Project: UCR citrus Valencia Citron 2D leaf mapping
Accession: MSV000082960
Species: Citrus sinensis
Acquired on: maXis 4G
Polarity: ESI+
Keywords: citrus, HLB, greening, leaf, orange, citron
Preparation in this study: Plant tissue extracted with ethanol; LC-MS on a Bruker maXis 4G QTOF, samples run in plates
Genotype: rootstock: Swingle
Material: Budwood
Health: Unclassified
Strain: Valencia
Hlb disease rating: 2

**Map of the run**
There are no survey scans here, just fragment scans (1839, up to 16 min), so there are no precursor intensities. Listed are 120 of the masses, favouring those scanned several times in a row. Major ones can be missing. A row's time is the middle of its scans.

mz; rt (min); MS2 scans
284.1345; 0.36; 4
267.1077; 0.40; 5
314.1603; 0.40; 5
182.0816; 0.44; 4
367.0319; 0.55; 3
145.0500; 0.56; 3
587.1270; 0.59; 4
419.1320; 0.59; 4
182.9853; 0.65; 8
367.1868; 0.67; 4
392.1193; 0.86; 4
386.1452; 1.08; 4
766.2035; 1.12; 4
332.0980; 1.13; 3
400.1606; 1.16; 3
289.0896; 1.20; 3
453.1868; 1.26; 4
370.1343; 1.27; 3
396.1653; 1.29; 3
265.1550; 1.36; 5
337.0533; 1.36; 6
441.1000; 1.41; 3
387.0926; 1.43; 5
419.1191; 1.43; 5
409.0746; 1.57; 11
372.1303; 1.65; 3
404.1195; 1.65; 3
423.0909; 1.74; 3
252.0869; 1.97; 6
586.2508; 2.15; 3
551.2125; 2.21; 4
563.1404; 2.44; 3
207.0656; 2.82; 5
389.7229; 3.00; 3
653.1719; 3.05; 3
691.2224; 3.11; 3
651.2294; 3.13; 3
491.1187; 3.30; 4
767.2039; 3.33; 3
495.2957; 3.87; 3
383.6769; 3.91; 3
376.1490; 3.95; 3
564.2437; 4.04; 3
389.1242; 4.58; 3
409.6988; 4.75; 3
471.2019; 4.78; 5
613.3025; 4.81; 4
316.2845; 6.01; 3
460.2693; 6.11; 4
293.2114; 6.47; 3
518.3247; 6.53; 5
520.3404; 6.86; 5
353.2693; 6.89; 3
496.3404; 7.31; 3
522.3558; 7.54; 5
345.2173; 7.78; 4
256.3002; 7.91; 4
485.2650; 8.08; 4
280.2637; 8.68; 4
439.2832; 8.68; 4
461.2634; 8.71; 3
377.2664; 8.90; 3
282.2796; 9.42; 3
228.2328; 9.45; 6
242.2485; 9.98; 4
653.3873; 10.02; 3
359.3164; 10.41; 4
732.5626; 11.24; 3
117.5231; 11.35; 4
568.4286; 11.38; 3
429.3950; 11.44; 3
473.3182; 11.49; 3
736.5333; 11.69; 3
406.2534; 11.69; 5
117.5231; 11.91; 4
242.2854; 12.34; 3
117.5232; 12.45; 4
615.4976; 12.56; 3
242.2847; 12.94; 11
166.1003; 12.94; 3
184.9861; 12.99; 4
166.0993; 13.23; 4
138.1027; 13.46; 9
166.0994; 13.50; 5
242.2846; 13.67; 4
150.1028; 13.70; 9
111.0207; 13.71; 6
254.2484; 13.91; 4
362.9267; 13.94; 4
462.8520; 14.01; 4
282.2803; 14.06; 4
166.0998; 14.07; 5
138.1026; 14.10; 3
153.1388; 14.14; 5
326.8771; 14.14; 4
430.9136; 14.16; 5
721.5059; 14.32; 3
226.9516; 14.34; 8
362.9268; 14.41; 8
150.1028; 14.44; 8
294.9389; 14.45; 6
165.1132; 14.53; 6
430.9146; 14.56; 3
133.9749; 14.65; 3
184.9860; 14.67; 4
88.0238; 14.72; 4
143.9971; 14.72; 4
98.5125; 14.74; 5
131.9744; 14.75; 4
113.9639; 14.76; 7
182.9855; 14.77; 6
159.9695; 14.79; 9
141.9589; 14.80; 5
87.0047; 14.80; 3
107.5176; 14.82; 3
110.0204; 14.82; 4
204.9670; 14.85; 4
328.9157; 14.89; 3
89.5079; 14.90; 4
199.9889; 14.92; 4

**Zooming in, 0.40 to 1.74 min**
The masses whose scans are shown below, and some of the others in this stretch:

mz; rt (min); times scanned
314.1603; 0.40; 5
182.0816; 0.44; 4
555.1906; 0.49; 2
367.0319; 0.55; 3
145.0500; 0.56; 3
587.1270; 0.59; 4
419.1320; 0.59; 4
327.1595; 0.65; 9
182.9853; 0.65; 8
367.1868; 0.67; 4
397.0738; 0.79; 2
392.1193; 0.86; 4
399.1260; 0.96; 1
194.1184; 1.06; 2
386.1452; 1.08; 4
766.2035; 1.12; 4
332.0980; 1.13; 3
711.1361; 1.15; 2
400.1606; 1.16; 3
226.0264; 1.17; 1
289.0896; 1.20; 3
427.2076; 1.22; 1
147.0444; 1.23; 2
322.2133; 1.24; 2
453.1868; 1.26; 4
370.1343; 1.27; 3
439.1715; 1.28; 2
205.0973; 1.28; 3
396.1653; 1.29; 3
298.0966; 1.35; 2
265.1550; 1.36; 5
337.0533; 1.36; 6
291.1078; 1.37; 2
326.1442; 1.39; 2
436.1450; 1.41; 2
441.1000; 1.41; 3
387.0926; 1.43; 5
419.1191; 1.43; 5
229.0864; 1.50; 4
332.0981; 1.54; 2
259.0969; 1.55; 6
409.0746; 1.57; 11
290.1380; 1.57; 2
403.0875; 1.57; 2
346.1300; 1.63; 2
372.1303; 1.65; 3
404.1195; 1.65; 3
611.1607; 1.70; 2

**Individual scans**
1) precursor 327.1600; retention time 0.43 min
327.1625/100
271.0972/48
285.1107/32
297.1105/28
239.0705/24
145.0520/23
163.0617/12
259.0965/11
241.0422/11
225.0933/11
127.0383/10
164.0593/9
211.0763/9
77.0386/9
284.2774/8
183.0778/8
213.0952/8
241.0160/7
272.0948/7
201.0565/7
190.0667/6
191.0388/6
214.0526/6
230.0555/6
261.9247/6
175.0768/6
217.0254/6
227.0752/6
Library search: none. No confident formula. Losses from the precursor: C4H8 to 271.0972, C5H8 to 259.0965. Small ions: 77.0386 C6H5+.

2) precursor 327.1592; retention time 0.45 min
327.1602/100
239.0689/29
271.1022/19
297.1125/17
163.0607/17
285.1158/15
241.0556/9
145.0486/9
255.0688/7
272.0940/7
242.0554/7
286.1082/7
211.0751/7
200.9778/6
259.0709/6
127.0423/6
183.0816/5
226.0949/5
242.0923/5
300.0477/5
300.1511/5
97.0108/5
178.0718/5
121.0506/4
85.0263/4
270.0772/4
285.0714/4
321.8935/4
Ion formula probably C20H23O4+.

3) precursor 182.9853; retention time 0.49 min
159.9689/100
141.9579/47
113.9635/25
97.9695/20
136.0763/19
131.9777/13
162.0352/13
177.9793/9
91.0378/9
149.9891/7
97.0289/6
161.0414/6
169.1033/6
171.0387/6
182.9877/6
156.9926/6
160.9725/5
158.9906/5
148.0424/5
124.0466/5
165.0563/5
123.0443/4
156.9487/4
Likely inorganic or metal-containing ion. Estimated probability 0.80.

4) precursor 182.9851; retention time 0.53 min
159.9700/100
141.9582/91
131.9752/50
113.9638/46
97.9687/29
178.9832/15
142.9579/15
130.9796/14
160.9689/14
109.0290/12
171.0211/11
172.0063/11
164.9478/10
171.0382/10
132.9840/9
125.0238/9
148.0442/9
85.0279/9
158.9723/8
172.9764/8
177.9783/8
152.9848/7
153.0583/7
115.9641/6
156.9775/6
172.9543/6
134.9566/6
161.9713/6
Likely inorganic or metal-containing ion. Estimated probability 0.80.

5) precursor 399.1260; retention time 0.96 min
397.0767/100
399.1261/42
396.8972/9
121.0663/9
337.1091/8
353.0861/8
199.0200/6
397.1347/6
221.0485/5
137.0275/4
Ion formula probably C16H24NaO10+. Another ion of the same compound would help confirm this. Much of the strong signal is not assigned to this ion.

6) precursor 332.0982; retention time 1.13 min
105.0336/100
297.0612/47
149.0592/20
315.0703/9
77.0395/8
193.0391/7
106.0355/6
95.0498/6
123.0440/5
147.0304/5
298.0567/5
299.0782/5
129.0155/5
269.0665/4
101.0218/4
Ion C13H18NO9+, likely [M+NH4]+ of C13H14O9; structure open. Estimated probability 0.96.
Ranked candidates for C13H14O9 [M+NH4]+: 2-benzoyloxy-3,4,5-trihydroxyhexanedioic acid, O=C(OC(C(=O)O)C(O)C(O)C(O)C(=O)O)c1ccccc1 50%; O=C(OC(C(O)C(=O)O)C(O)C(O)C(=O)O)c1ccccc1 (in silico) 4%; something else 46%
Peaks: 77.0395 C6H5+; 95.0498 C6H7O+; 105.0336 C7H5O+; 123.0440 C7H7O2+; 149.0592 C9H9O2+; 269.0665 C12H13O7+ (CH5NO2 lost); 297.0612 C13H13O8+ (H2O + NH3 lost); 298.0567 C12H12NO8+

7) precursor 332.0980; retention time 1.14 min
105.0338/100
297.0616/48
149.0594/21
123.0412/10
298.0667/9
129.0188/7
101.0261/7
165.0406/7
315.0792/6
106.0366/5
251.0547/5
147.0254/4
Ion C13H18NO9+, likely [M+NH4]+ of C13H14O9; structure open. Estimated probability 0.98.
Ranked candidates for C13H14O9 [M+NH4]+: 2-benzoyloxy-3,4,5-trihydroxyhexanedioic acid, O=C(OC(C(=O)O)C(O)C(O)C(O)C(=O)O)c1ccccc1 50%; O=C(OC(C(O)C(=O)O)C(O)C(O)C(=O)O)c1ccccc1 (in silico) 4%; something else 46%
Peaks: 105.0338 C7H5O+; 129.0188 C5H5O4+; 149.0594 C9H9O2+; 165.0406 C5H9O6+; 251.0547 C12H11O6+; 297.0616 C13H13O8+ (H2O + NH3 lost)

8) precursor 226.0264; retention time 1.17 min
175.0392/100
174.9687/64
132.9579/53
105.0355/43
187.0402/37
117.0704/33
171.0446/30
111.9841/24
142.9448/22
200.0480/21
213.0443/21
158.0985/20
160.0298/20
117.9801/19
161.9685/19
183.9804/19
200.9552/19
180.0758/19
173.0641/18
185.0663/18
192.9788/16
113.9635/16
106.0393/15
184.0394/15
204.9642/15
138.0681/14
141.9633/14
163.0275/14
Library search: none. No confident formula. Losses from the precursor: C3H6 to 183.9804. Small ions: 117.0704 C9H9+.

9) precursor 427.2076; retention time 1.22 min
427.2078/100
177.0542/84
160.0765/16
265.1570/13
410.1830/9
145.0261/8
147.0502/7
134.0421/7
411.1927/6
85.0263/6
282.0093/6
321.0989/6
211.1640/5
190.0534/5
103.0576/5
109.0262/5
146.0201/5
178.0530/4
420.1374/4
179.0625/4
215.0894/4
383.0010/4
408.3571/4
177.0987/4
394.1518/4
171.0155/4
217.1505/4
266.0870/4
Ion C20H31N2O8+, likely [M+H]+ of C20H30N2O8; structure open. Estimated probability 0.76.
Peaks: 160.0765 C10H10NO+; 177.0542 C10H9O3+; 266.0870 C9H16NO8+; 427.2078 C20H31N2O8+ (precursor)

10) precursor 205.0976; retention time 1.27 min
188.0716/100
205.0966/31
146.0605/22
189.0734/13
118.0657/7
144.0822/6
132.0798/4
Level 2: Tryptophan | C11H12N2O2 | [M+H]+ | NC(Cc1c[nH]c2ccccc12)C(=O)O Could also be O=C(O)CNCc1c[nH]c2ccccc12.
Peaks: 118.0657 C8H8N+ (C3H5NO2 lost); 146.0605 C9H8NO+ (C2H5NO lost); 188.0716 C11H10NO2+ (NH3 lost); 205.0966 C11H13N2O2+ (precursor)

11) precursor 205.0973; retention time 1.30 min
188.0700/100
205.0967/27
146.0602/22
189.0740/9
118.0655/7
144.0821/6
[M+H]+ of Tryptophan (C11H12N2O2); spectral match. NC(Cc1c[nH]c2ccccc12)C(=O)O Alternative with the same formula: O=C(O)CNCc1c[nH]c2ccccc12.
Peaks: 118.0655 C8H8N+ (C3H5NO2 lost); 146.0602 C9H8NO+ (C2H5NO lost); 188.0700 C11H10NO2+ (NH3 lost); 205.0967 C11H13N2O2+ (precursor)

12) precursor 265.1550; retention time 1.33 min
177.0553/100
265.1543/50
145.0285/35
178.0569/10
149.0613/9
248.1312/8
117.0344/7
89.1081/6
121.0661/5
Putatively Feruloylputrescine (C14H20N2O3, [M+H]+): COc1cc(C=CC(=O)NCCCCN)ccc1O.
Peaks: 89.1081 C4H13N2+ (*NCCCCN); 117.0344 C8H5O+; 145.0285 C9H5O2+; 177.0553 C10H9O3+ feruloyl acylium; 265.1543 C14H21N2O3+ (precursor)

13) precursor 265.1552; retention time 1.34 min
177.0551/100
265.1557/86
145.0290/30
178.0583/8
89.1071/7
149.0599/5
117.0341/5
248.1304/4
Feruloylputrescine, C14H20N2O3, [M+H]+, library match (level 2). SMILES C(N)CCCNC(=O)C=Cc1ccc(O)c(OC)c1.
Peaks: 89.1071 C4H13N2+ (*NCCCCN); 117.0341 C8H5O+; 145.0290 C9H5O2+; 149.0599 C9H9O2+ (*C=Cc1ccc(O)c(OC)c1); 177.0551 C10H9O3+ feruloyl acylium; 265.1557 C14H21N2O3+ (precursor)

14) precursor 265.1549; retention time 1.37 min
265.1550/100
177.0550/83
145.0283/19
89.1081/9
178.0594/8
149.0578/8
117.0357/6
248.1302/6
C14H20N2O3, seen as [M+H]+. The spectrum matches Feruloylputrescine, COc1cc(C=CC(=O)NCCCCN)ccc1O (MSI level 2).
Peaks: 89.1081 C4H13N2+ (*NCCCCN); 145.0283 C9H5O2+; 177.0550 C10H9O3+ feruloyl acylium; 265.1550 C14H21N2O3+ (precursor)

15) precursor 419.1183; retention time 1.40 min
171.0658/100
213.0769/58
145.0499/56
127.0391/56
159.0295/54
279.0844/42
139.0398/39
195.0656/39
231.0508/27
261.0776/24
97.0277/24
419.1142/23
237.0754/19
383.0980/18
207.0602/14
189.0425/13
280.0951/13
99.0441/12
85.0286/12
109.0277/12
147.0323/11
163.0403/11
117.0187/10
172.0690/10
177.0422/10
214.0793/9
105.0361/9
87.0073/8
Ion C17H23O12+, likely [M+H]+ of C17H22O12; structure open. Estimated probability 0.96.
Ranked candidates for C17H22O12 [M+H]+: COc1cc(OC2OC(COC(=O)CC(=O)O)C(O)C(O)C2O)cc(OC)c1O (in silico) 10%; COc1cc(OC2OC(COC(=O)CC(=O)O)C(O)C(O)C2O)cc(O)c1OC (in silico) 3%; something else 87%
Peaks: 85.0286 C4H5O2+; 87.0073 C3H3O3+; 97.0277 C5H5O2+; 99.0441 C5H7O2+; 109.0277 C6H5O2+; 117.0187 C4H5O4+; 127.0391 C6H7O3+; 139.0398 C7H7O3+; 145.0499 C6H9O4+; 159.0295 C6H7O5+; 171.0658 C8H11O4+; 195.0656 C10H11O4+; 213.0769 C10H13O5+; 231.0508 C9H11O7+; 237.0754 C12H13O5+; 280.0951 C14H16O6+•; 383.0980 C17H19O10+ (2 H2O lost); 419.1142 C17H23O12+ (precursor)

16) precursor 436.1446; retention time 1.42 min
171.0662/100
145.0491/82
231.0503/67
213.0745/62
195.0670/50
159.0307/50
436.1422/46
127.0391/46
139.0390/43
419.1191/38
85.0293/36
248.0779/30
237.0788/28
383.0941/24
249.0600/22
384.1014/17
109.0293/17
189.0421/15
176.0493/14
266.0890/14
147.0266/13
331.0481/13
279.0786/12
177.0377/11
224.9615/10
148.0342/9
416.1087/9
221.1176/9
Elutes with scan 15, and the two masses fit one molecule, C17H22O12, as [M+H]+ there and [M+NH4]+ here. So this ion is probably C17H26NO12+.
Peaks: 85.0293 C4H5O2+; 109.0293 C6H5O2+; 127.0391 C6H7O3+; 139.0390 C7H7O3+; 145.0491 C6H9O4+; 171.0662 C8H11O4+; 189.0421 C10H7NO3+•; 221.1176 C13H17O3+; 231.0503 C9H11O7+; 237.0788 C15H11NO2+•; 249.0600 C9H13O8+; 419.1191 C17H23O12+ (NH3 lost); 436.1422 C17H26NO12+ (precursor)

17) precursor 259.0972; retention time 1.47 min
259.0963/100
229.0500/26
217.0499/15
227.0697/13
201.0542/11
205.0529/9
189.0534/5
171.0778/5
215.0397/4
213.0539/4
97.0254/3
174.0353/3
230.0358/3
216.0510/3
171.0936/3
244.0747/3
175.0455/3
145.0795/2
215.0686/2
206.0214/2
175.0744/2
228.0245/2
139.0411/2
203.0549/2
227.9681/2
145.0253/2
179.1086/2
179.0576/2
Composition C15H15O4+; not identified further. Estimated probability 1.00. Likely class: Coumarins and derivatives.
Ranked candidates for C15H14O4 [M+H]+: Alloxanthoxyletin, COc1cc2oc(=O)ccc2c2c1C=CC(C)(C)O2 5%; 6-methoxy-8,8-dimethyl-2H,8H-pyrano[3,2-g]chromen-2-one, COC1=CC(C)(C)Oc2cc3oc(=O)ccc3cc21 4%; Xanthoxyletin, COc1c2c(cc3oc(=O)ccc13)OC(C)(C)C=C2 4%; something else 87%
Peaks: 201.0542 C12H9O3+ (C3H6O lost); 213.0539 C13H9O3+ (C2H6O lost); 217.0499 C12H9O4+ (C3H6 lost); 227.0697 C14H11O3+ (CH4O lost); 229.0500 C13H9O4+ (C2H6 lost); 259.0963 C15H15O4+ (precursor)

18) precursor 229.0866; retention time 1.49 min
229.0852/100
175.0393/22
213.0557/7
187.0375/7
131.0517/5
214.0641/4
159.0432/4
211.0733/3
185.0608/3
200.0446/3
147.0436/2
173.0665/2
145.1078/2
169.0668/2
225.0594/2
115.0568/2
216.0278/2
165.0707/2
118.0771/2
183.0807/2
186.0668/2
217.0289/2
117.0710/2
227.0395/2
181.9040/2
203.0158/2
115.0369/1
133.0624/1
Composition C14H13O3+; not identified further. Estimated probability 0.98.
Ranked candidates: Marmesin, CC(C)(O)C1Cc2cc3ccc(=O)oc3cc2O1 as [M+H-H2O]+ 26%; angenomalin, C=C(C)C1Cc2c(ccc3ccc(=O)oc23)O1 as [M+H]+ 17%; 2-prop-1-en-2-yl-2,3-dihydrofuro[2,3-g]chromen-6-one, C=C(C)C1Cc2cc3oc(=O)ccc3cc2O1 as [M+H]+ 8%; CC1(C)Oc2ccc3ccc(=O)oc3c2CC1O as [M+H-H2O]+ 8%; Aegelinol, CC1(C)Oc2cc3oc(=O)ccc3cc2CC1O as [M+H-H2O]+ 5%; something else 36%
Peaks: 117.0710 C9H9+; 147.0436 C9H7O2+ (C5H6O lost); 165.0707 C13H9+ (CH2O2 + H2O lost); 175.0393 C10H7O3+ (C4H6 lost); 183.0807 C13H11O+ (CH2O2 lost); 185.0608 C12H9O2+ (C2H4O lost); 213.0557 C13H9O3+ (CH4 lost); 229.0852 C14H13O3+ (precursor)

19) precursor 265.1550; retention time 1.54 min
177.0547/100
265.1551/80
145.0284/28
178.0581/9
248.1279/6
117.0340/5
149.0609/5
Level 2: Feruloylputrescine | C14H20N2O3 | [M+H]+ | COc1cc(C=CC(=O)NCCCCN)ccc1O.
Peaks: 117.0340 C8H5O+; 145.0284 C9H5O2+; 149.0609 C9H9O2+ (*C=Cc1ccc(O)c(OC)c1); 177.0547 C10H9O3+ feruloyl acylium; 248.1279 C14H18NO3+ (NH3 lost); 265.1551 C14H21N2O3+ (precursor)

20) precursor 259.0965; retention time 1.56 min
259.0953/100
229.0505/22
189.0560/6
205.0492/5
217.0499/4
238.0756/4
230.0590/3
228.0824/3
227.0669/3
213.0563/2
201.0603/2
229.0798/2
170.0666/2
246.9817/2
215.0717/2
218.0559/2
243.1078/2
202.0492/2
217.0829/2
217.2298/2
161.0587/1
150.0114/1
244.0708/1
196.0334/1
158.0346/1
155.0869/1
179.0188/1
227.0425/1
Composition C15H15O4+; not identified further. Estimated probability 0.99.
Ranked candidates for C15H14O4 [M+H]+: 5-Methoxyseselin, COc1cc2c(c3oc(=O)ccc13)C=CC(C)(C)O2 10%; Xanthoxyletin, COc1c2c(cc3oc(=O)ccc13)OC(C)(C)C=C2 8%; Alloxanthoxyletin, COc1cc2oc(=O)ccc2c2c1C=CC(C)(C)O2 5%; 4-methoxy-8,8-dimethylpyrano[2,3-f]chromen-2-one, COc1cc(=O)oc2c3c(ccc12)OC(C)(C)C=C3 4%; something else 73%
Peaks: 205.0492 C11H9O4+ (C4H6 lost); 217.0499 C12H9O4+ (C3H6 lost); 229.0505 C13H9O4+ (C2H6 lost); 259.0953 C15H15O4+ (precursor)

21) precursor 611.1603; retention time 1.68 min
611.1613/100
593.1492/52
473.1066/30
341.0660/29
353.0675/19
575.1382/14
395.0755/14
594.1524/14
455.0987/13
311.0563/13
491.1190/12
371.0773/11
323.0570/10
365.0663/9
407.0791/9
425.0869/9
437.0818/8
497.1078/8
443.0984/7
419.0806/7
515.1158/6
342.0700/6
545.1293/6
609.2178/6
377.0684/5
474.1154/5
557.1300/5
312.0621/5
Composition C27H31O16+; not identified further.

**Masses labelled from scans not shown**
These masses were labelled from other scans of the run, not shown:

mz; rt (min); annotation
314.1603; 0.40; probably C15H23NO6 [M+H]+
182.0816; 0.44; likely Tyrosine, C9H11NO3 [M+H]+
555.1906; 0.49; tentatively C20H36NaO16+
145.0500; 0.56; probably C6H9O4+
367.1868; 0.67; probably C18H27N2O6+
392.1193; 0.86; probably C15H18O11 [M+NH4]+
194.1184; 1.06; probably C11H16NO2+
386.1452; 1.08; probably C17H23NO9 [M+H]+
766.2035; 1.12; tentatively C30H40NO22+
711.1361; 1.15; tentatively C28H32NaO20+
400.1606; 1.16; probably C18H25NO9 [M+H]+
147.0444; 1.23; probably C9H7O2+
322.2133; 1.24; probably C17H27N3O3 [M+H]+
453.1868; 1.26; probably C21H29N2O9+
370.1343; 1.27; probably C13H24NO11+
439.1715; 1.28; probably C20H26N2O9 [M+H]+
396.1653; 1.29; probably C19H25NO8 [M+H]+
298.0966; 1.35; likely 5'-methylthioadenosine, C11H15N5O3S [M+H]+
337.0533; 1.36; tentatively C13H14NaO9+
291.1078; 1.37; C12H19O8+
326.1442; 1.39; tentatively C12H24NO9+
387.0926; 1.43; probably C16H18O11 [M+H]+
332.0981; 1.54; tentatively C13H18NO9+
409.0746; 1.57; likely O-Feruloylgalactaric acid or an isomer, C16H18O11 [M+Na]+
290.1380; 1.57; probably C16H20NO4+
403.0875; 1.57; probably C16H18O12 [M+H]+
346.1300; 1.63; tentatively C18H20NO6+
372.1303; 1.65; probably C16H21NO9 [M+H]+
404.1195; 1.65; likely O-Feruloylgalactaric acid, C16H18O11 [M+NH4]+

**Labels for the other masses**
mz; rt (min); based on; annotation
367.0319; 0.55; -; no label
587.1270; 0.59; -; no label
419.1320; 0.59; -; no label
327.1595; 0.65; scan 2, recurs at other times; tentatively C20H23O4+ (perhaps background, or a peak's tail)
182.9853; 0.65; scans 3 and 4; probably an inorganic or metal-containing ion
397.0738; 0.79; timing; probably [M+Na]+ of the molecule that gives 392.1193 (C15H18O11)
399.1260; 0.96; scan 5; tentatively C16H24NaO10+ (the spectrum may be mixed)
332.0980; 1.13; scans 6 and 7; probably C13H14O9 [M+NH4]+
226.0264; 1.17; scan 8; no label
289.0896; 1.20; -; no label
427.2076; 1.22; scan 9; probably C20H30N2O8 [M+H]+
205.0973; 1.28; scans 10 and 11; putatively Tryptophan or an isomer, C11H12N2O2 [M+H]+
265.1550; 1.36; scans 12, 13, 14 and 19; putatively Feruloylputrescine, C14H20N2O3 [M+H]+
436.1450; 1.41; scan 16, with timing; probably [M+NH4]+ of the molecule that gives 419.1191 (C17H22O12)
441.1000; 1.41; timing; probably [M+Na]+ of the molecule that gives 419.1191 (C17H22O12)
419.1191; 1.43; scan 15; probably C17H22O12 [M+H]+
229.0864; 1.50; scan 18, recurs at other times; C14H13O3+ (perhaps background, or a peak's tail)
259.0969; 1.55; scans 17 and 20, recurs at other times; C15H15O4+ (perhaps background, or a peak's tail)
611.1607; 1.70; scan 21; probably C27H31O16+

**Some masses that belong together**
- At 0.86 min, 2 masses probably come from one molecule, C15H18O11: 392.1193 [M+NH4]+ and 397.0738 [M+Na]+.
- At 1.43 min, 3 masses probably come from one molecule, C17H22O12: 419.1191 [M+H]+, 441.1000 [M+Na]+ and 436.1450 [M+NH4]+.